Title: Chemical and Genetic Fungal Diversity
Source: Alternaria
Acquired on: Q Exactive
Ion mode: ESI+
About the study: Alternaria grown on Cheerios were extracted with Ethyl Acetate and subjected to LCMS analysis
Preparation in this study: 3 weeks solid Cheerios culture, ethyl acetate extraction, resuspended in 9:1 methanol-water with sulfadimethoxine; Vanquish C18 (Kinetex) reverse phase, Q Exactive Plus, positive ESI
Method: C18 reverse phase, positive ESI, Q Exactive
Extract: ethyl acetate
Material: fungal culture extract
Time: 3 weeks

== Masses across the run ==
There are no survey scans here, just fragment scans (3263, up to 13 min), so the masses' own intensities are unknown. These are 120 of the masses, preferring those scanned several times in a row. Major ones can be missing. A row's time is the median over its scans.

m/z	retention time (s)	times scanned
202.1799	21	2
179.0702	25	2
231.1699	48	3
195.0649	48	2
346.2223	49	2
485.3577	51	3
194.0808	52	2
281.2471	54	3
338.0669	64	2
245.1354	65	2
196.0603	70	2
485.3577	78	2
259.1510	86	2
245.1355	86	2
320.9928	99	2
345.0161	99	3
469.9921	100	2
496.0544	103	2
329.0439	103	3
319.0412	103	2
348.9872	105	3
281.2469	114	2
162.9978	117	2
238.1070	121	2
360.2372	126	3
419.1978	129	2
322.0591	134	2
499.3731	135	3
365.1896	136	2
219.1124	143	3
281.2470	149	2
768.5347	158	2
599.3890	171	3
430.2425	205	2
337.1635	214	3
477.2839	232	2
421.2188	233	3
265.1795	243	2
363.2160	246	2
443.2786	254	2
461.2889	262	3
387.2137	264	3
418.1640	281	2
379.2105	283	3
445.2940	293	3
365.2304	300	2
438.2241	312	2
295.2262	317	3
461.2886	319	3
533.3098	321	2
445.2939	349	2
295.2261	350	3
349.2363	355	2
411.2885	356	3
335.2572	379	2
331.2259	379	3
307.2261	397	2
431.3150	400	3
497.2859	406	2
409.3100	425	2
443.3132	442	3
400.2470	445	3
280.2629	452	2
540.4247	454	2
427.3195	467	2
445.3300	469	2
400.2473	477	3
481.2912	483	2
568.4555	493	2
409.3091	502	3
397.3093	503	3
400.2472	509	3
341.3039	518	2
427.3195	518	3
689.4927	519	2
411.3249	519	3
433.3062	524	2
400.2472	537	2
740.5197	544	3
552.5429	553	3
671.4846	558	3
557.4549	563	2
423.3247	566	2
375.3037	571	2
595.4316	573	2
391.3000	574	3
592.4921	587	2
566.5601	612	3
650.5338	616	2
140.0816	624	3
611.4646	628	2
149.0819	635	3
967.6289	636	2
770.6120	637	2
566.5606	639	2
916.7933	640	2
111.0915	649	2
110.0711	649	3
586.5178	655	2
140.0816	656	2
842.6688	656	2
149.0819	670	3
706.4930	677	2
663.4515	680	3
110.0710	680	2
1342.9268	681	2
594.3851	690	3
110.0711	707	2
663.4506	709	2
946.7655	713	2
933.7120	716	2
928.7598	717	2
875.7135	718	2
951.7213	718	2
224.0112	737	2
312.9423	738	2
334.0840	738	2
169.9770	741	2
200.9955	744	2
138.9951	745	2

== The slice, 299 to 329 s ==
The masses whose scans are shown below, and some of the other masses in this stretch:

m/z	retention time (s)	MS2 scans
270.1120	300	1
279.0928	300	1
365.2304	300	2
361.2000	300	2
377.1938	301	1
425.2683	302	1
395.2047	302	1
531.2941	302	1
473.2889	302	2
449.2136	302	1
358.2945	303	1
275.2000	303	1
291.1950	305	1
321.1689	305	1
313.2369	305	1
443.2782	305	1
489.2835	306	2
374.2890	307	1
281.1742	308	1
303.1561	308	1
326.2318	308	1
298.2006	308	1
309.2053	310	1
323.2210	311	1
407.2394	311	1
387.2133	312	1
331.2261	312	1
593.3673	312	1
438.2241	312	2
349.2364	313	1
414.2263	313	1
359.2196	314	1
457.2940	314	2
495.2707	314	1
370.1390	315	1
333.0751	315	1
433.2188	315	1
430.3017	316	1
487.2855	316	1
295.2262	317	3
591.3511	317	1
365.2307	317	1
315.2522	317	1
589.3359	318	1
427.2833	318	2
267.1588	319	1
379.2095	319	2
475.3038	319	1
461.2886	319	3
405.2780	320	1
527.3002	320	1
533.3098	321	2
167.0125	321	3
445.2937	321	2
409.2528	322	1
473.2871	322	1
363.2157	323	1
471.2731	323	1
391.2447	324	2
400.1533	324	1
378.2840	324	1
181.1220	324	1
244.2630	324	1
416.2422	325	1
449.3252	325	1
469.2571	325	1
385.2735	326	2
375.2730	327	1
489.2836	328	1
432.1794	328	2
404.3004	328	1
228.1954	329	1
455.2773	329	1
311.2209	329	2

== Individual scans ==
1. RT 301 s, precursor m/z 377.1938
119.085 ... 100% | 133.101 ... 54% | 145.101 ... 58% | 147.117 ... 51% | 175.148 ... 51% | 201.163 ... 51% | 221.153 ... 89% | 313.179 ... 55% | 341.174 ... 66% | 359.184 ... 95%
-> Ion C21H29O6+, likely [M+H]+ of C21H28O6; structure open.
Peak assignments: 359.184: C21H27O5+ loss of H2O; 341.174: C21H25O4+ loss of 2 H2O; 313.179: C20H25O3+ loss of CH2O2 + H2O; 221.153: C14H21O2+; 201.163: C15H21+; 175.148: C13H19+; 147.117: C11H15+; 145.101: C11H13+; 133.101: C10H13+; 119.085: C9H11+

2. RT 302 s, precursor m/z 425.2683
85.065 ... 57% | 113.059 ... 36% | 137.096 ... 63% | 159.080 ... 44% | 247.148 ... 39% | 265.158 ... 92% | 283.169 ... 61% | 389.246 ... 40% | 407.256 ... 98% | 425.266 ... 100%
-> The ion is C27H37O4+.
Peak assignments: 425.266: C27H37O4+ (precursor); 407.256: C27H35O3+ loss of H2O; 389.246: C27H33O2+ loss of 2 H2O; 283.169: C19H23O2+; 265.158: C19H21O+; 247.148: C19H19+; 159.080: C11H11O+; 137.096: C9H13O+; 113.059: C6H9O2+; 85.065: C5H9O+

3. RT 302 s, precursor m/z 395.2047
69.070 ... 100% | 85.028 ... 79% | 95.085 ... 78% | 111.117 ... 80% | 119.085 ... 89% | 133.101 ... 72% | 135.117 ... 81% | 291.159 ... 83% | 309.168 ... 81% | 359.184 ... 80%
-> Ion C21H31O7+, likely [M+H]+ of C21H30O7; structure open. This scan alone may not settle the call.
Peak assignments: 359.184: C21H27O5+ loss of 2 H2O; 309.168: C17H25O5+ loss of C4H6O2; 291.159: C17H23O4+; 135.117: C10H15+; 133.101: C10H13+; 119.085: C9H11+; 111.117: C8H15+; 95.085: C7H11+; 85.028: C4H5O2+; 69.070: C5H9+
Possible structures for C21H30O7 [M+H]+ (probability): Emerone C, Cc1oc(=O)c2c(c1C)OC1(C)C(C2)C(C)C(C)(O)OC1C(O)C(=O)C(C)C: 0.28; something else: 0.72

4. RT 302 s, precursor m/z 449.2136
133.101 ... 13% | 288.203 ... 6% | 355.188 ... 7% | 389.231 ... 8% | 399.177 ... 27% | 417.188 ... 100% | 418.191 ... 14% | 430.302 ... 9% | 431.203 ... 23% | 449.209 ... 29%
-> Ion C22H34NaO8+, likely [M+Na]+ of C22H34O8; structure open.
Peak assignments: 449.209: C22H34NaO8+ (precursor); 431.203: C22H32NaO7+ loss of H2O; 417.188: C21H30NaO7+ loss of CH4O; 355.188: C20H28NaO4+ loss of C2H6O4; 133.101: C10H13+

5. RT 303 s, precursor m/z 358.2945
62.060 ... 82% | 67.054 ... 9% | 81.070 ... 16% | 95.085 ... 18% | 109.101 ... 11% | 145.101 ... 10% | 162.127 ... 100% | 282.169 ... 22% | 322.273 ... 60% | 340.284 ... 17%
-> The ion is C20H40NO4+.
Peak assignments: 340.284: C20H38NO3+ loss of H2O; 322.273: C20H36NO2+ loss of 2 H2O; 162.127: C11H16N+; 145.101: C11H13+; 109.101: C8H13+; 95.085: C7H11+; 81.070: C6H9+; 67.054: C5H7+; 62.060: C2H8NO+

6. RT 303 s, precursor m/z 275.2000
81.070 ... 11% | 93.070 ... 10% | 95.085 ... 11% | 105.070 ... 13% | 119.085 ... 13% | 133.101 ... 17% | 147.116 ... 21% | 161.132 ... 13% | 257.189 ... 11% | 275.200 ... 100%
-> The ion is C18H27O2+. Likely class: Fatty Acyls.
Peak assignments: 275.200: C18H27O2+ (precursor); 257.189: C18H25O+ loss of H2O; 161.132: C12H17+; 147.116: C11H15+; 133.101: C10H13+; 119.085: C9H11+; 105.070: C8H9+; 95.085: C7H11+; 93.070: C7H9+; 81.070: C6H9+

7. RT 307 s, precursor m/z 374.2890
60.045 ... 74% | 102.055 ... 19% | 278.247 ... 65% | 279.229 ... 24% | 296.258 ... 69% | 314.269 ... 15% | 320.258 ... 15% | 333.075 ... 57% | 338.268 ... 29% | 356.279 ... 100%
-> A weak lead: Cer 20:1;O4, C20H39NO5, [M+H]+.
Peak assignments: 356.279: C20H38NO4+ loss of H2O; 338.268: C20H36NO3+ loss of 2 H2O; 320.258: C20H34NO2+ loss of 3 H2O; 314.269: C18H36NO3+ loss of C2H4O2; 296.258: C18H34NO2+ loss of C2H6O3; 278.247: C18H32NO+; 102.055: C4H8NO2+; 60.045: C2H6NO+

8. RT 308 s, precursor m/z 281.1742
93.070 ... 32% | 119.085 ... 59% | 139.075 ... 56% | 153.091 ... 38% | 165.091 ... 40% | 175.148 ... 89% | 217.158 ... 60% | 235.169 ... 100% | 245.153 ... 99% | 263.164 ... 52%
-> The ion is C16H25O4+.
Peak assignments: 263.164: C16H23O3+ loss of H2O; 245.153: C16H21O2+ loss of 2 H2O; 235.169: C15H23O2+ loss of CH2O2; 217.158: C15H21O+ loss of CH2O2 + H2O; 175.148: C13H19+; 165.091: C10H13O2+; 153.091: C9H13O2+; 139.075: C8H11O2+; 119.085: C9H11+; 93.070: C7H9+

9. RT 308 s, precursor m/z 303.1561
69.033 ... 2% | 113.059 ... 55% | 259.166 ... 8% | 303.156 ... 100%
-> [M+Na]+ of C16H24O4, probably CC1CCCC=CC2CC(O)CC2C(O)C=CC(=O)O1.
Peak assignments: 303.156: C16H24NaO4+ (precursor); 259.166: C15H24NaO2+ loss of CO2; 113.059: C6H9O2+
Possible structures for C16H24O4 [M+Na]+ (probability): CC1CCCC=CC2CC(O)CC2C(O)C=CC(=O)O1: 0.71; CC1CCC2C(C)C(=O)OC34CC23C1CCC(C)(O)O4: 0.07; something else: 0.22

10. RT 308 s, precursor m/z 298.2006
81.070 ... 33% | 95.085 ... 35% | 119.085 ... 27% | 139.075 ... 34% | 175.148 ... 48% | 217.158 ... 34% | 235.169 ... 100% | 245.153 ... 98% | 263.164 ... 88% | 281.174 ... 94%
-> Appears at about the same time as scan 9, and together they fit one molecule, C16H24O4, as [M+Na]+ there and [M+NH4]+ here. So this ion is probably C16H28NO4+.
Peak assignments: 281.174: C16H25O4+ loss of NH3; 263.164: C16H23O3+ loss of H2O + NH3; 245.153: C16H21O2+ loss of 2 H2O + NH3; 235.169: C15H23O2+ loss of CH5NO2; 217.158: C15H21O+; 175.148: C13H19+; 139.075: C8H11O2+; 119.085: C9H11+; 95.085: C7H11+; 81.070: C6H9+

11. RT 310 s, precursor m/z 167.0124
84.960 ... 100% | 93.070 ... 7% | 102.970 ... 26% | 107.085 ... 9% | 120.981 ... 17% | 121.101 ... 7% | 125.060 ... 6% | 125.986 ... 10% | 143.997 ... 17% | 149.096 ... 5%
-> Reads as inorganic or metal-containing ion.

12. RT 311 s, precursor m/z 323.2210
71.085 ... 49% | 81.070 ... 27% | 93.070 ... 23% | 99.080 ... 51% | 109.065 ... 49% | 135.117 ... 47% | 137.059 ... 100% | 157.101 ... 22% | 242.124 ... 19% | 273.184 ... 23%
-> The ion is C19H31O4+.
Peak assignments: 273.184: C18H25O2+; 157.101: C12H13+; 137.059: C8H9O2+; 135.117: C10H15+; 109.065: C7H9O+; 99.080: C6H11O+; 93.070: C7H9+; 81.070: C6H9+; 71.085: C5H11+

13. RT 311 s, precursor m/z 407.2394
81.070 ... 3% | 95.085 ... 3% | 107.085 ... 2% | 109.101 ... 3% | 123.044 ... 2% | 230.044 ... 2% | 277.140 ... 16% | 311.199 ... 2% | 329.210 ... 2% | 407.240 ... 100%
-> Best ion formula, uncertain: C21H36NaO6+.
Peak assignments: 407.240: C21H36NaO6+ (precursor); 329.210: C21H29O3+; 311.199: C21H27O2+; 277.140: C14H22NaO4+; 123.044: C7H7O2+; 109.101: C8H13+; 107.085: C8H11+; 95.085: C7H11+; 81.070: C6H9+

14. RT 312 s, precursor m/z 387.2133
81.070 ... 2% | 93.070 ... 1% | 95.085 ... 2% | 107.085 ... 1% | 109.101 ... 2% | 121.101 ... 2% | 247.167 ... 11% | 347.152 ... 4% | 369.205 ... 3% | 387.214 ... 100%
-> Ion C21H32NaO5+, likely [M+Na]+ of C21H32O5; structure open.
Peak assignments: 387.214: C21H32NaO5+ (precursor); 247.167: C14H24NaO2+; 109.101: C8H13+; 107.085: C8H11+; 95.085: C7H11+; 93.070: C7H9+; 81.070: C6H9+
Possible structures for C21H32O5 [M+Na]+ (probability): Talarolutin B, CC1CC(=O)C2=C(O1)OC1(C)CCC3C(C)(C)C(O)CC(O)C3(C)C1C2: 0.17; Tricycloalternarene E, CC(CO)CCCC(C)C1=CCC2(C)OC3=C(CC12O)C(=O)C(O)CC3: 0.04; Tricycloalternarene 6b, CC(CCC(O)C(C)(C)O)C1=CCC2(C)OC3=C(CC12)C(=O)C(O)CC3: 0.03; Tricycloalternarene 6a, CC(CCC(O)C(C)(C)O)C1=CCC2(C)OC3=C(CC12)C(=O)CCC3O: 0.03; something else: 0.73

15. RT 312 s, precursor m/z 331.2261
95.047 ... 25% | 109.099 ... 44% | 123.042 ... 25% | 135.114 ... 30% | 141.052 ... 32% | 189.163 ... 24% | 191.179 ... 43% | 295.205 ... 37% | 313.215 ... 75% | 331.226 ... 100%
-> Precursor loses H2O to 313.215, 2 H2O to 295.205.

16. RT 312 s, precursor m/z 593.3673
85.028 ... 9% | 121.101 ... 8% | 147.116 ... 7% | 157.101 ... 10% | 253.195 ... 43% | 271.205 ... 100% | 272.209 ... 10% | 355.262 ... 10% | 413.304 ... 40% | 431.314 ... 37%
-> Tentatively CC1C2C(CC3C4CC=C5CC(O)CCC5(C)C4CCC32C)OC12CCC(C)(COC1OC(CO)C(O)C(O)C1O)O2 or a related isomer (C33H52O9, [M+H]+). Likely class: Steroids and steroid derivatives.
Peak assignments: 431.314: C27H43O4+; 413.304: C27H41O3+; 355.262: C24H35O2+; 271.205: C19H27O+; 253.195: C19H25+; 157.101: C12H13+; 147.116: C11H15+; 85.028: C4H5O2+

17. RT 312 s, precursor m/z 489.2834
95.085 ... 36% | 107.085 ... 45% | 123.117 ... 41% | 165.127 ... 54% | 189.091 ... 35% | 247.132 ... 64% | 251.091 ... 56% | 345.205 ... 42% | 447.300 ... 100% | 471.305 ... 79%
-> The ion is C28H41O7+. This scan alone may not settle the call.
Peak assignments: 345.205: C21H29O4+; 251.091: C13H15O5+; 247.132: C15H19O3+; 189.091: C12H13O2+; 165.127: C11H17O+; 123.117: C9H15+; 107.085: C8H11+; 95.085: C7H11+

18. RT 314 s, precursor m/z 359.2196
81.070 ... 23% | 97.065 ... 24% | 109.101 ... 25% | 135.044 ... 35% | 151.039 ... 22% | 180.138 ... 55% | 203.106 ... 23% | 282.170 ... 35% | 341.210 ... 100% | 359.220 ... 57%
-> Best ion formula, uncertain: C22H31O4+. This scan alone may not settle the call.
Peak assignments: 359.220: C22H31O4+ (precursor); 341.210: C22H29O3+ loss of H2O; 203.106: C13H15O2+; 151.039: C8H7O3+; 135.044: C8H7O2+; 109.101: C8H13+; 97.065: C6H9O+; 81.070: C6H9+

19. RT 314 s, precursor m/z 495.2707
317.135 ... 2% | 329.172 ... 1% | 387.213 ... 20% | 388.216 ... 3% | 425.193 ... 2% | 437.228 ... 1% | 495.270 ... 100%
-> Ion C28H40NaO6+, likely [M+Na]+ of C28H40O6; structure open.
Peak assignments: 495.270: C28H40NaO6+ (precursor); 437.228: C25H34NaO5+ loss of C3H6O; 425.193: C23H30NaO6+ loss of C5H10; 387.213: C21H32NaO5+; 317.135: C16H22NaO5+

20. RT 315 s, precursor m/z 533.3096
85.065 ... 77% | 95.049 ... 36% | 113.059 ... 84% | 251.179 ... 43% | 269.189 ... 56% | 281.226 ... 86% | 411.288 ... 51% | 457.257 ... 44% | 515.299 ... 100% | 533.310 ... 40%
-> The ion is C30H45O8+.
Peak assignments: 533.310: C30H45O8+ (precursor); 515.299: C30H43O7+ loss of H2O; 457.257: C27H37O6+ loss of C3H8O2; 411.288: C27H39O3+; 281.226: C21H29+; 269.189: C19H25O+; 251.179: C19H23+; 113.059: C6H9O2+; 95.049: C6H7O+; 85.065: C5H9O+

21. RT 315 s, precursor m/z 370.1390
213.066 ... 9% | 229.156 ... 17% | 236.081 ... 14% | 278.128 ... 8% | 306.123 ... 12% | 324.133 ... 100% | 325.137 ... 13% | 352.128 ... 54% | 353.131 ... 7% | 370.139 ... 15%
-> Ion C19H20N3O5+, likely [M+H]+ of C19H19N3O5; structure open.
Peak assignments: 370.139: C19H20N3O5+ (precursor); 352.128: C19H18N3O4+ loss of H2O; 324.133: C18H18N3O3+ loss of CH2O2; 306.123: C18H16N3O2+ loss of CH2O2 + H2O; 278.128: C17H16N3O+ loss of C2H4O4; 236.081: C14H10N3O+; 213.066: C12H9N2O2+

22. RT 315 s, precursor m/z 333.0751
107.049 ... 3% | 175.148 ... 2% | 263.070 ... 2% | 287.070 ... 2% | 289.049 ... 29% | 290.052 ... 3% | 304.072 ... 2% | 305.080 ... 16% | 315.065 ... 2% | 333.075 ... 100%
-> Ion C20H13O5+, likely [M+H]+ of C20H12O5; structure open.
Peak assignments: 333.075: C20H13O5+ (precursor); 315.065: C20H11O4+ loss of H2O; 305.080: C19H13O4+ loss of CO; 287.070: C19H11O3+ loss of CH2O2; 263.070: C17H11O3+ loss of C3H2O2
Possible structures for C20H12O5 [M+H]+ (probability): 1,4,9-trihydroxy-1,2-dihydroperylene-3,10-dione, O=c1ccc2c3c(c4ccc(O)c5c(=O)ccc2c45)C(O)CC(O)=c13: 0.11; something else: 0.89

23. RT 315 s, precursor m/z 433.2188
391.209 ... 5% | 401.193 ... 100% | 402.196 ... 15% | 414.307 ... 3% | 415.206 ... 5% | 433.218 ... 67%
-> Ion C22H34NaO7+, likely [M+Na]+ of C22H34O7; structure open.
Peak assignments: 433.218: C22H34NaO7+ (precursor); 401.193: C21H30NaO6+ loss of CH4O; 391.209: C20H32NaO6+ loss of C2H2O

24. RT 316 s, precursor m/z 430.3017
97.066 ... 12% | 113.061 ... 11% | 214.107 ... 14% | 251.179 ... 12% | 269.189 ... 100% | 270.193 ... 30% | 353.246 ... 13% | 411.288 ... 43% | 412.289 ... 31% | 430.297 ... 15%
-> No annotation.

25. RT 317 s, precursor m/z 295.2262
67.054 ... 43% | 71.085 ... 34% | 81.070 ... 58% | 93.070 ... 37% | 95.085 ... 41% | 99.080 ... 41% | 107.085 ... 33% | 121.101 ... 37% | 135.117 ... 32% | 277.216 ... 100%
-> The ion is C18H31O3+.
Peak assignments: 277.216: C18H29O2+ loss of H2O; 135.117: C10H15+; 107.085: C8H11+; 99.080: C6H11O+; 95.085: C7H11+; 93.070: C7H9+; 81.070: C6H9+; 71.085: C5H11+; 67.054: C5H7+

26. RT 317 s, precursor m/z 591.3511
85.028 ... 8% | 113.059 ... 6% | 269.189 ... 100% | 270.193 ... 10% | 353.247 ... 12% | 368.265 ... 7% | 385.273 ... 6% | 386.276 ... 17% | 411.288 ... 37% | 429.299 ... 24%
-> Ion C33H51O9+, likely [M+H]+ of C33H50O9; structure open. Likely class: Steroids and steroid derivatives.
Peak assignments: 429.299: C27H41O4+; 411.288: C27H39O3+; 385.273: C25H37O3+; 353.247: C24H33O2+; 269.189: C19H25O+; 113.059: C6H9O2+; 85.028: C4H5O2+

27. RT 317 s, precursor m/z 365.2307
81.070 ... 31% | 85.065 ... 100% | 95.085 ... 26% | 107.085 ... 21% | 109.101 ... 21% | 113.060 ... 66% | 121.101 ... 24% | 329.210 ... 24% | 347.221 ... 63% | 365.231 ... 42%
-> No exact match. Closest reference: Alfaxalone, CC(=O)C1CCC2C3CCC4CC(O)CCC4(C)C3C(=O)CC12C ([M+H]+ 333.2424), shifted by +31.9898 (+O2). Ion C21H33O5+, neutral C21H32O5. The link is tentative.
Peak assignments: 365.231: C21H33O5+ (precursor); 347.221: C21H31O4+ loss of H2O; 329.210: C21H29O3+ loss of 2 H2O; 113.060: C6H9O2+; 109.101: C8H13+; 107.085: C8H11+; 95.085: C7H11+; 85.065: C5H9O+; 81.070: C6H9+

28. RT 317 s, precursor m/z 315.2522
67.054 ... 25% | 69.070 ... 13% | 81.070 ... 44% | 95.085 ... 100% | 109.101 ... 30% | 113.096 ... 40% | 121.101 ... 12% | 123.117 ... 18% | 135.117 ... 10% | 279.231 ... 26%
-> Ion C18H35O4+, likely [M+H]+ of C18H34O4; structure open. Likely class: Fatty Acyls.
Peak assignments: 279.231: C18H31O2+ loss of 2 H2O; 135.117: C10H15+; 123.117: C9H15+; 113.096: C7H13O+; 109.101: C8H13+; 95.085: C7H11+; 81.070: C6H9+; 69.070: C5H9+; 67.054: C5H7+

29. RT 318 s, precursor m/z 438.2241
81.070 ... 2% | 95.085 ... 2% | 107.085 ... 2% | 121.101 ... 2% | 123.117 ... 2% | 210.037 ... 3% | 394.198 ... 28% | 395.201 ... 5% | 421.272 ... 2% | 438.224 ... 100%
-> Ion C24H33NNaO5+, likely [M+Na]+ of C24H33NO5; structure open.
Peak assignments: 438.224: C24H33NNaO5+ (precursor); 394.198: C22H29NNaO4+ loss of C2H4O; 210.037: C7H9NNaO5+; 123.117: C9H15+; 107.085: C8H11+; 95.085: C7H11+; 81.070: C6H9+

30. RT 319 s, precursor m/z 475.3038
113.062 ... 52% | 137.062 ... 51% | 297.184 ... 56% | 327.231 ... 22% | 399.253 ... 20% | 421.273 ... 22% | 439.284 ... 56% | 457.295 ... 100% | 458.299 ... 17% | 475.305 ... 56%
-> The ion is C28H43O6+. This scan alone may not settle the call.
Peak assignments: 475.305: C28H43O6+ (precursor); 457.295: C28H41O5+ loss of H2O; 439.284: C28H39O4+ loss of 2 H2O; 421.273: C28H37O3+ loss of 3 H2O; 399.253: C25H35O4+ loss of C3H8O2; 327.231: C22H31O2+; 297.184: C20H25O2+

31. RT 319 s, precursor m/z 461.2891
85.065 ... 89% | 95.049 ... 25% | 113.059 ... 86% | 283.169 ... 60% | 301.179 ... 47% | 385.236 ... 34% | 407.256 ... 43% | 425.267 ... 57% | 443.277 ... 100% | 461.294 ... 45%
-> The ion is C27H41O6+.
Peak assignments: 461.294: C27H41O6+ (precursor); 443.277: C27H39O5+ loss of H2O; 425.267: C27H37O4+ loss of 2 H2O; 407.256: C27H35O3+ loss of 3 H2O; 385.236: C24H33O4+ loss of C3H8O2; 301.179: C19H25O3+; 283.169: C19H23O2+; 113.059: C6H9O2+; 95.049: C6H7O+; 85.065: C5H9O+

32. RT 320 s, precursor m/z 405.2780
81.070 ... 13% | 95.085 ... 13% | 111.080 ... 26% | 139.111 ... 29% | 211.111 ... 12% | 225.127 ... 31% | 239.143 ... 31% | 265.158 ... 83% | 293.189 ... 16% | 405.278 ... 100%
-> Best ion formula, uncertain: C28H37O2+.
Peak assignments: 405.278: C28H37O2+ (precursor); 293.189: C21H25O+; 265.158: C19H21O+; 239.143: C17H19O+; 225.127: C16H17O+; 211.111: C15H15O+; 139.111: C9H15O+; 111.080: C7H11O+; 95.085: C7H11+; 81.070: C6H9+

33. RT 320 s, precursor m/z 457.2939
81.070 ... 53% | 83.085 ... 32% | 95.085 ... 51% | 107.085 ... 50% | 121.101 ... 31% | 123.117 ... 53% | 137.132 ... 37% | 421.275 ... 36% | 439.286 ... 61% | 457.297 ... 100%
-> Small ions: 137.132 C10H17+, 123.117 C9H15+, 107.085 C8H11+, 95.085 C7H11+, 83.085 C6H11+, 81.070 C6H9+.

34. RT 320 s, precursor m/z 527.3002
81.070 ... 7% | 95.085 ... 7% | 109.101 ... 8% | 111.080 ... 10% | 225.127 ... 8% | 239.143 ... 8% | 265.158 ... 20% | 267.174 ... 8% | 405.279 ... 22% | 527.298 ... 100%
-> Ranked ion formulas (unconfirmed): C32H39N4O3+, score 0.51. Top candidate: [M+H]+ of C32H38N4O3. Under C32H39N4O3+: peaks explained: 405.279 C28H37O2+, 267.174 C19H23O+, 265.158 C19H21O+, 239.143 C17H19O+, 225.127 C16H17O+, 111.080 C7H11O+, 109.101 C8H13+, 95.085 C7H11+, 81.070 C6H9+.

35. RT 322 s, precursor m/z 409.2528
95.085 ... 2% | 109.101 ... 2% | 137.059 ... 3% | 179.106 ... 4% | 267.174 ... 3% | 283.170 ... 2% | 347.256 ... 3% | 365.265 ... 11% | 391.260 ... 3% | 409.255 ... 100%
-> Small ions: 137.059 C8H9O2+, 109.101 C8H13+, 95.085 C7H11+.

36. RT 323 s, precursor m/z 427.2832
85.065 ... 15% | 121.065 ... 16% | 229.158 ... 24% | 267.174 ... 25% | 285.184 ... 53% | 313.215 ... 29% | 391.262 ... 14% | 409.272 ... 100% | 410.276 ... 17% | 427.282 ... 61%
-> The ion is C27H39O4+.
Peak assignments: 427.282: C27H39O4+ (precursor); 409.272: C27H37O3+ loss of H2O; 391.262: C27H35O2+ loss of 2 H2O; 313.215: C21H29O2+; 285.184: C19H25O2+; 267.174: C19H23O+; 229.158: C16H21O+; 121.065: C8H9O+; 85.065: C5H9O+

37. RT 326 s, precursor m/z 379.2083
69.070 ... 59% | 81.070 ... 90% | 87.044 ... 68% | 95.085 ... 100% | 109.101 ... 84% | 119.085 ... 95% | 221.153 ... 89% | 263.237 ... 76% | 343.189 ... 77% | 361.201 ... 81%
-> The ion is C19H32NaO6+. This ion alone may not settle the call.
Peak assignments: 221.153: C14H21O2+; 119.085: C9H11+; 109.101: C8H13+; 95.085: C7H11+; 87.044: C4H7O2+; 81.070: C6H9+; 69.070: C5H9+

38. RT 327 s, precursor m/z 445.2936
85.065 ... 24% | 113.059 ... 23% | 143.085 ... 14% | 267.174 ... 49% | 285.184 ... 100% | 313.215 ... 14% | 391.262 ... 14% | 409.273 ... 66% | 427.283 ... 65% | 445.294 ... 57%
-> The ion is C27H41O5+.
Peak assignments: 445.294: C27H41O5+ (precursor); 427.283: C27H39O4+ loss of H2O; 409.273: C27H37O3+ loss of 2 H2O; 391.262: C27H35O2+ loss of 3 H2O; 313.215: C21H29O2+; 285.184: C19H25O2+; 267.174: C19H23O+; 143.085: C11H11+; 113.059: C6H9O2+; 85.065: C5H9O+

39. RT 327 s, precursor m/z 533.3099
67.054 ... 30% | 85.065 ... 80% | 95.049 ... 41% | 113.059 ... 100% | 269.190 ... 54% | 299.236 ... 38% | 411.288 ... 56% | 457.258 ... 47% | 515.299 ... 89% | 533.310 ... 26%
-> The ion is C30H45O8+.
Peak assignments: 533.310: C30H45O8+ (precursor); 515.299: C30H43O7+ loss of H2O; 457.258: C27H37O6+ loss of C3H8O2; 411.288: C27H39O3+; 299.236: C21H31O+; 269.190: C19H25O+; 113.059: C6H9O2+; 95.049: C6H7O+; 85.065: C5H9O+; 67.054: C5H7+

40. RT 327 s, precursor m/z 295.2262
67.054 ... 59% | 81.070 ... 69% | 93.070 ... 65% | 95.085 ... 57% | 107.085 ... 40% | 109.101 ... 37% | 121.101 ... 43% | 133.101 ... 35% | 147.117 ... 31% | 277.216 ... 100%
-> The ion is C18H31O3+.
Peak assignments: 277.216: C18H29O2+ loss of H2O; 147.117: C11H15+; 133.101: C10H13+; 109.101: C8H13+; 107.085: C8H11+; 95.085: C7H11+; 93.070: C7H9+; 81.070: C6H9+; 67.054: C5H7+

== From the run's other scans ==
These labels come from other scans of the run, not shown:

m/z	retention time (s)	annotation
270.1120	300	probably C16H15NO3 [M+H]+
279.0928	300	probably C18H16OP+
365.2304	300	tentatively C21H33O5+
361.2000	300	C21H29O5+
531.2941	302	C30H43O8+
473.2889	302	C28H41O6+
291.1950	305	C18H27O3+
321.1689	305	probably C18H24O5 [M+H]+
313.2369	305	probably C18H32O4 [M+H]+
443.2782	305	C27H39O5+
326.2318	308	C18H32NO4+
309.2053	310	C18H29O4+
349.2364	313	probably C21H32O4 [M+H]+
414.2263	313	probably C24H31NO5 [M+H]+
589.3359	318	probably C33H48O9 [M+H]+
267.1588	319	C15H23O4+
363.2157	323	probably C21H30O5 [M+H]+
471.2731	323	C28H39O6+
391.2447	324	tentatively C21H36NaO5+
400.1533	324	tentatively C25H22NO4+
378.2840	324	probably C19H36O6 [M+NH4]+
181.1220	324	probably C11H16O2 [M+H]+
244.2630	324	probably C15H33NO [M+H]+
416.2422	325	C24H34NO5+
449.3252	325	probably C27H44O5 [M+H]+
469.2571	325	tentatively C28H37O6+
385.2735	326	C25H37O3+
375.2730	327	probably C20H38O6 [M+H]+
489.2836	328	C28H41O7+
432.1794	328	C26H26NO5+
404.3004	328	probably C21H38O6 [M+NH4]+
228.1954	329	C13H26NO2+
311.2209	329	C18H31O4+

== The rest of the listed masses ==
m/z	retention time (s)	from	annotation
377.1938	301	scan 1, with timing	probably [M+H-H2O]+ of the molecule that gives 395.2047 (C21H30O7)
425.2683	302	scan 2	C27H37O4+
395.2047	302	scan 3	probably C21H30O7 [M+H]+
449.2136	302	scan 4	probably C22H34O8 [M+Na]+
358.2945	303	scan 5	C20H40NO4+
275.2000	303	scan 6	C18H27O2+
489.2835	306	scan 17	probably C28H41O7+
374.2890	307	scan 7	tentatively Cer 20:1;O4, C20H39NO5 [M+H]+
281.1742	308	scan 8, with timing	probably [M+H]+ of the molecule that gives 303.1561 (likely CC1CCCC=CC2CC(O)CC2C(O)C=CC(=O)O1)
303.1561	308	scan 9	likely CC1CCCC=CC2CC(O)CC2C(O)C=CC(=O)O1, C16H24O4 [M+Na]+
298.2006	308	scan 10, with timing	probably [M+NH4]+ of the molecule that gives 303.1561 (likely CC1CCCC=CC2CC(O)CC2C(O)C=CC(=O)O1)
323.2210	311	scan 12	C19H31O4+
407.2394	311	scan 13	tentatively C21H36NaO6+
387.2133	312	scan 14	probably C21H32O5 [M+Na]+
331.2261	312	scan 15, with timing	probably [M+H-H2O]+ of the molecule that gives 349.2364 (C21H32O4)
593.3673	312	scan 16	tentatively CC1C2C(CC3C4CC=C5CC(O)CCC5(C)C4CCC32C)OC12CCC(C)(COC1OC(CO)C(O)C(O)C1O)O2 or an isomer, C33H52O9 [M+H]+
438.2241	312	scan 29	probably C24H33NO5 [M+Na]+
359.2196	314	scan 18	tentatively C22H31O4+
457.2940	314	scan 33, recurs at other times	not assigned (perhaps background, or a peak's tail)
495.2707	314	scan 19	probably C28H40O6 [M+Na]+
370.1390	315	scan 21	probably C19H19N3O5 [M+H]+
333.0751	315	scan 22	probably C20H12O5 [M+H]+
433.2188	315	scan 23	probably C22H34O7 [M+Na]+
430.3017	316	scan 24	not assigned
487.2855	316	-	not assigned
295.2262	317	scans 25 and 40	C18H31O3+
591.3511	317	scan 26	probably C33H50O9 [M+H]+
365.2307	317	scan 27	probably C21H32O5 [M+H]+
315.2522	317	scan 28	probably C18H34O4 [M+H]+
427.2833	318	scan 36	C27H39O4+
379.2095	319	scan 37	probably C19H32NaO6+
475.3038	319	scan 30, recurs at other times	probably C28H43O6+ (perhaps background, or a peak's tail)
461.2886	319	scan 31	C27H41O6+
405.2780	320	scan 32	tentatively C28H37O2+
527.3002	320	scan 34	not assigned
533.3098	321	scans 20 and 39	C30H45O8+
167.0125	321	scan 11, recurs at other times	probably an inorganic or metal-containing ion (perhaps background, or a peak's tail)
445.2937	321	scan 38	C27H41O5+
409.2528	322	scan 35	not assigned
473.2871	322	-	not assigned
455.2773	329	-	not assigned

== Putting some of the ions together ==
- At 302 s, 2 masses probably come from one molecule, C21H30O7: 395.2047 [M+H]+ and 377.1938 [M+H-H2O]+.
- At 308 s, 3 masses probably come from one molecule, likely CC1CCCC=CC2CC(O)CC2C(O)C=CC(=O)O1 (C16H24O4): 303.1561 [M+Na]+, 281.1742 [M+H]+ and 298.2006 [M+NH4]+.
- At 313 s, 2 masses probably come from one molecule, C21H32O4: 349.2364 [M+H]+ and 331.2261 [M+H-H2O]+.